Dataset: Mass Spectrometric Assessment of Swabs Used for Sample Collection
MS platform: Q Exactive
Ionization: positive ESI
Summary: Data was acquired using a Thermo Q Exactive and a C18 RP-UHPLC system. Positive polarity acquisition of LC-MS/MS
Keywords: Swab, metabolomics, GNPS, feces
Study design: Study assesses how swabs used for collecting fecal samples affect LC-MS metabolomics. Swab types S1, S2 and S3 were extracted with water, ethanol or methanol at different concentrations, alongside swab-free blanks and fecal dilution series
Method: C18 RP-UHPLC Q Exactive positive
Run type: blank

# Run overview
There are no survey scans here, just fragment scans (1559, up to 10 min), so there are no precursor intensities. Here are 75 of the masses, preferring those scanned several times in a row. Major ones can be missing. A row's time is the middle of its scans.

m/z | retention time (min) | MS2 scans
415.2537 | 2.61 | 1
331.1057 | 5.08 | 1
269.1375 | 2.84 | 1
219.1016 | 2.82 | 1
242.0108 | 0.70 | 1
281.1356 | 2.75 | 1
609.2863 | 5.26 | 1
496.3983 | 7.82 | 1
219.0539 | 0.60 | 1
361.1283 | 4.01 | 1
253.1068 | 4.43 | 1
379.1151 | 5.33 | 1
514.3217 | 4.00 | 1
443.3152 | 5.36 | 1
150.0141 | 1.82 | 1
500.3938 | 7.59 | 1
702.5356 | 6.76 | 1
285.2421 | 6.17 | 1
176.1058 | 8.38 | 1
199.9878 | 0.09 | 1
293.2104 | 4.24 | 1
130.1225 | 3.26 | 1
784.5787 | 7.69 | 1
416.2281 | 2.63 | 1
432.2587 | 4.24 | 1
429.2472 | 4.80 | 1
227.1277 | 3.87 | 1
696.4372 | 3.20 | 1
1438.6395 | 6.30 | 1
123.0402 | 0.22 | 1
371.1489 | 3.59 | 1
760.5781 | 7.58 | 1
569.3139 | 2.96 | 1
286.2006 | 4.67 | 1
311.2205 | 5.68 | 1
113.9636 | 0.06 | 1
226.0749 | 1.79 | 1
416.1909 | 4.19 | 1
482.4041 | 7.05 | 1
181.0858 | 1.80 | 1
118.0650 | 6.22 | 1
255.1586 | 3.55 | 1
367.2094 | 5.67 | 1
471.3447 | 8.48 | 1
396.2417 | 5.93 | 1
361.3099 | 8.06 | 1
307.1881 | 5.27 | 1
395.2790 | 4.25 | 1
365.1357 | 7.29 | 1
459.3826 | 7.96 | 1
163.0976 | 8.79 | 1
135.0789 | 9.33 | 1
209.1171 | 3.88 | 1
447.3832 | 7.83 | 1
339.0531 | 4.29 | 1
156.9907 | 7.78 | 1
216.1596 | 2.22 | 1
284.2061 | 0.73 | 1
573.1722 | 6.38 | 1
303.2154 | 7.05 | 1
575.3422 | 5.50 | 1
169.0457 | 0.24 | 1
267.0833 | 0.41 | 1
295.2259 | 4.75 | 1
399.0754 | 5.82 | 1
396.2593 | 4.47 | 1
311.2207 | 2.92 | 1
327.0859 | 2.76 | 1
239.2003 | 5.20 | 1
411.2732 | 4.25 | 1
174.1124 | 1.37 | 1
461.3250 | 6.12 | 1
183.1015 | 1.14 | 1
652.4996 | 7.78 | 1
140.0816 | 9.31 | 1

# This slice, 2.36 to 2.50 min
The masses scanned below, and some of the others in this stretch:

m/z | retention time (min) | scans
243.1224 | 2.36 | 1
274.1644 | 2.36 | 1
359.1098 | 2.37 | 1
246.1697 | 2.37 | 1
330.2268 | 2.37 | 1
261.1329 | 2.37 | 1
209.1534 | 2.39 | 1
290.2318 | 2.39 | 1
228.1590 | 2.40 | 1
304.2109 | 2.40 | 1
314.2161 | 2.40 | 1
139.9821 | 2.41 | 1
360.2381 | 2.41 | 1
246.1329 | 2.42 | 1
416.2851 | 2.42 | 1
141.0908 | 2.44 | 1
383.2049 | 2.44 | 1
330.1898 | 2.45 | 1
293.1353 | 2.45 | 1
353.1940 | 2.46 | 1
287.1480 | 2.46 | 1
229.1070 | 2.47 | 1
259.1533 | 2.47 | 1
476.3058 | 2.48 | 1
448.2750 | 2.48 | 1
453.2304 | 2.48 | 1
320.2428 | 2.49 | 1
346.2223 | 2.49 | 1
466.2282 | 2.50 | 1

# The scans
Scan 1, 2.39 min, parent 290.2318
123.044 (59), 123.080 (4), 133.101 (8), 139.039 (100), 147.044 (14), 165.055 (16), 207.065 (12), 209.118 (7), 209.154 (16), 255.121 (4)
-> Formula: undetermined. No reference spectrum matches.

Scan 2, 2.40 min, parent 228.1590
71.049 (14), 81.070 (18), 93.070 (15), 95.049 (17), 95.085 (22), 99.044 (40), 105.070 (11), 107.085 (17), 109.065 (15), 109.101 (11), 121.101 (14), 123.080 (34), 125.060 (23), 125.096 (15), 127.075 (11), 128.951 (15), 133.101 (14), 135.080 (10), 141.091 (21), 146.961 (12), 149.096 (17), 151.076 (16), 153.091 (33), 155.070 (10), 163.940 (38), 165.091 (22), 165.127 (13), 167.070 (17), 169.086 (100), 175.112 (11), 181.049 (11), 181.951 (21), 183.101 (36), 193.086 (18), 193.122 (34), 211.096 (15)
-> The ion is C12H22NO3+. Confidence 0.90.

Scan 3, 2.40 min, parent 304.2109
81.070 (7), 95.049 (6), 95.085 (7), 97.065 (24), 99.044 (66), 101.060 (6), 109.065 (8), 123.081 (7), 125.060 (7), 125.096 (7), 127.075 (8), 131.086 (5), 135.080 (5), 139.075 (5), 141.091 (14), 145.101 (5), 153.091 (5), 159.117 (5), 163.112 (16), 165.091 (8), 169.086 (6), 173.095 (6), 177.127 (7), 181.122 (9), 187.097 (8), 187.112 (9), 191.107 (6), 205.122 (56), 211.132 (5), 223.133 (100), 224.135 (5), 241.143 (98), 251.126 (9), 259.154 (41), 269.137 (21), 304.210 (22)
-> Losses from the precursor: C2H7N to 259.154. By mass alone: 141.091 C8H13O2+, 127.075 C7H11O2+, 99.044 C5H7O2+, 97.065 C6H9O+, 81.070 C6H9+. Formula candidates: C15H30NO5+, score 0.73. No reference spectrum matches.

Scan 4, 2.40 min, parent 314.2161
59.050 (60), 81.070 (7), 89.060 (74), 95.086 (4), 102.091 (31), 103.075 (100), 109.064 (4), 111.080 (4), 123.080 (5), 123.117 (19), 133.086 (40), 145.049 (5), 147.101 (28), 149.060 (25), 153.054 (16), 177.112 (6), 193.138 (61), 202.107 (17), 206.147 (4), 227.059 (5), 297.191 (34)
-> The ion is C13H32NO7+. Confidence 1.00. Likely class: Organooxygen compounds.

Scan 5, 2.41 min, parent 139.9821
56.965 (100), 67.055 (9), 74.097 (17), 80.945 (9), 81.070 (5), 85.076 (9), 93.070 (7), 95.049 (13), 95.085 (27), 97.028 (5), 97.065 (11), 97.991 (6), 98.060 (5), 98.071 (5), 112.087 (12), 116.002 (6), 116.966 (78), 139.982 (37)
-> Likely inorganic or metal-containing ion. Confidence 0.80.

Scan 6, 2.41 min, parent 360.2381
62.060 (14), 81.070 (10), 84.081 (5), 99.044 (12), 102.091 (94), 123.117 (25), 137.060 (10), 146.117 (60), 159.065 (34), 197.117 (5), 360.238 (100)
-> Ion C18H34NO6+, likely [M+H]+ of C18H33NO6; structure open. Confidence 0.96.
Candidates for C18H33NO6 [M+H]+, with the chance of each: 0.04 COC(=O)CCC(=O)OC1CC(C)(C)N(OCC(C)(C)O)C(C)(C)C1 | 0.03 CC(C)(O)CON1C(C)(C)CC(OC(=O)CCCC(=O)O)CC1(C)C | 0.03 CC1(C)CC(O)CC(C)(C)N1CCOCCOC(=O)CCCC(=O)O (in silico) | 0.90 other

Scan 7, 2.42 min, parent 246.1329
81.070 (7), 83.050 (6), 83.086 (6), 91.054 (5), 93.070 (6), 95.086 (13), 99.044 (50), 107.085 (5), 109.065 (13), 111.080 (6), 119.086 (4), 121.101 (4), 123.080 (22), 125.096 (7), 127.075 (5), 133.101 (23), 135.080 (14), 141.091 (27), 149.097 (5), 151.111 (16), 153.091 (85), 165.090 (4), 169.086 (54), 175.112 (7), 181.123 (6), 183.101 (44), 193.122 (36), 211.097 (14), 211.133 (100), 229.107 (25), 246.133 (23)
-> Losses from the precursor: NH3 to 229.107, H2O + NH3 to 211.097. Ion C11H20NO5+, likely [M+NH4]+ of C11H16O5; structure open. Confidence 0.80.

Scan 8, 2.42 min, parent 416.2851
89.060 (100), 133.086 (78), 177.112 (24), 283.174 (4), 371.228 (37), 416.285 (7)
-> Losses from the precursor: C2H7N to 371.228. Ion C18H42NO9+, likely [M+NH4]+ of C18H38O9; structure open. Confidence 0.84. Likely class: Organooxygen compounds.
Candidates for C18H38O9 [M+NH4]+, with the chance of each: 0.41 3,6,9,12,15,18,21,24-octaoxahexacosan-1-ol, CCOCCOCCOCCOCCOCCOCCOCCOCCO | 0.59 other

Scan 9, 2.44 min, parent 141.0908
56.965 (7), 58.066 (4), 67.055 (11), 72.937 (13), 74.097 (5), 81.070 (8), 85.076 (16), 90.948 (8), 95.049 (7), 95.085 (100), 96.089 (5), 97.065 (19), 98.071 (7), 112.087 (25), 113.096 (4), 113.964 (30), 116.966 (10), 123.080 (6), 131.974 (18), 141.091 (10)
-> The ion is C8H13O2+. Confidence 0.99.

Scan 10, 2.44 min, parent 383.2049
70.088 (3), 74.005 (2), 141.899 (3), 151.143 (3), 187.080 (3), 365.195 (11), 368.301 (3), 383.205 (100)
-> Losses from the precursor: H2O to 365.195. Ion formula probably C18H32NaO7+. This scan alone may not settle the call.

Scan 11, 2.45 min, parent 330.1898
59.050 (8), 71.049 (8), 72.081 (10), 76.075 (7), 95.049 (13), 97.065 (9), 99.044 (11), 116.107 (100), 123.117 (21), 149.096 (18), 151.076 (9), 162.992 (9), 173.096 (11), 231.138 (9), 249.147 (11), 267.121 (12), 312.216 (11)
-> By mass alone: 149.096 C10H13O+, 123.117 C9H15+, 116.107 C6H14NO+, 95.049 C6H7O+, 72.081 C4H10N+. Formula candidates: C16H28NO6+, score 0.64. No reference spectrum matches.

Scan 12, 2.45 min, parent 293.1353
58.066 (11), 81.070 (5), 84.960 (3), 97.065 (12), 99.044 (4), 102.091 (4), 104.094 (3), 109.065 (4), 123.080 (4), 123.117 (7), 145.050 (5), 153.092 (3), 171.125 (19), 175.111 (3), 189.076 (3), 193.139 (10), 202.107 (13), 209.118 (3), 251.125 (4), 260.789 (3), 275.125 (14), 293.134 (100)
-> Losses from the precursor: H2O to 275.125, C2H2O to 251.125. Ion C14H22NaO5+, likely [M+Na]+ of C14H22O5; structure open. This scan alone may not settle the call. Confidence 0.85.

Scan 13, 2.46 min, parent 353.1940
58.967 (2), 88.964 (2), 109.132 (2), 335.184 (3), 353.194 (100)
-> Losses from the precursor: H2O to 335.184. Ion formula probably C17H30NaO6+. This scan alone may not settle the call.

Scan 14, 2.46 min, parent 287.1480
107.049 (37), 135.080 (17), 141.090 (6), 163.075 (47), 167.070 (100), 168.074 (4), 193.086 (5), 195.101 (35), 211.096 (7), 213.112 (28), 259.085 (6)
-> Ion C14H23O6+, likely [M+H]+ of C14H22O6; structure open. Confidence 0.86.
Candidates for C14H22O6 [M+H]+, with the chance of each: 0.14 COc1cc(CCCO)cc(OC)c1OC(CO)CO | 0.86 other

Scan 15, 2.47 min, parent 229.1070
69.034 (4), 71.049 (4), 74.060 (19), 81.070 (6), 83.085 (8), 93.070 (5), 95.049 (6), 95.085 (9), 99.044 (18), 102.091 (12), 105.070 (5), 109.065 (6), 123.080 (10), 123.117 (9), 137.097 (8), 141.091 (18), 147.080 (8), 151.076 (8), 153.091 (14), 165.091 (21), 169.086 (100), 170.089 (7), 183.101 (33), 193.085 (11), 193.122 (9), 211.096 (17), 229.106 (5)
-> Elutes with scan 7, and the two masses fit one molecule, C11H16O5, as [M+NH4]+ there and [M+H]+ here. The ion is then C11H17O5+.

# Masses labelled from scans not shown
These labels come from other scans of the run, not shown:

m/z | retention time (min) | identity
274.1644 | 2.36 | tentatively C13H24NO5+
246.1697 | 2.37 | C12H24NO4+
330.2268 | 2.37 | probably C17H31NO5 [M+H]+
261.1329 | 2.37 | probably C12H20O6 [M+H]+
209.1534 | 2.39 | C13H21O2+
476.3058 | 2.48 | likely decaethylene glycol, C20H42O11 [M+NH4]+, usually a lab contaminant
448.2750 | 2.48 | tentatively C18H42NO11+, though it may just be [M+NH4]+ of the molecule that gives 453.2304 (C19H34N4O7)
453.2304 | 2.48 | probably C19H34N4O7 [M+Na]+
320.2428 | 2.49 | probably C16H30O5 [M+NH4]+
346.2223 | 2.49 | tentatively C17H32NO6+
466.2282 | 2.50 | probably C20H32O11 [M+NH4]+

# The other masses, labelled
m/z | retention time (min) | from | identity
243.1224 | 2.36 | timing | probably [M+H-H2O]+ of the molecule that gives 261.1329 (C12H20O6)
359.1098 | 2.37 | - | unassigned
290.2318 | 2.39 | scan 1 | unassigned
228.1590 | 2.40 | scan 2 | C12H22NO3+
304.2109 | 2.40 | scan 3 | unassigned
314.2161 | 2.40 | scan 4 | C13H32NO7+
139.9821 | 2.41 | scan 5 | probably an inorganic or metal-containing ion
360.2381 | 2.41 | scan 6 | probably C18H33NO6 [M+H]+
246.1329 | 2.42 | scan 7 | probably C11H16O5 [M+NH4]+
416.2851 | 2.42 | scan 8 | probably C18H38O9 [M+NH4]+, in a PEG-type series, so probably a contaminant
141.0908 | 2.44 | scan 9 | C8H13O2+
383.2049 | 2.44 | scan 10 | tentatively C18H32NaO7+
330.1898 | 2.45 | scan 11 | unassigned
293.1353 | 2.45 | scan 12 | probably C14H22O5 [M+Na]+
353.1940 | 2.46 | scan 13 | tentatively C17H30NaO6+
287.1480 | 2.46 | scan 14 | probably C14H22O6 [M+H]+
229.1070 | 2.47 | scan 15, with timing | probably [M+H]+ of the molecule that gives 246.1329 (C11H16O5)
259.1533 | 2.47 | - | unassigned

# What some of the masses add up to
- At 2.37 min, 2 masses probably come from one molecule, C12H20O6: 261.1329 [M+H]+ and 243.1224 [M+H-H2O]+.
- At 2.42 min, 2 masses probably come from one molecule, C11H16O5: 246.1329 [M+NH4]+ and 229.1070 [M+H]+.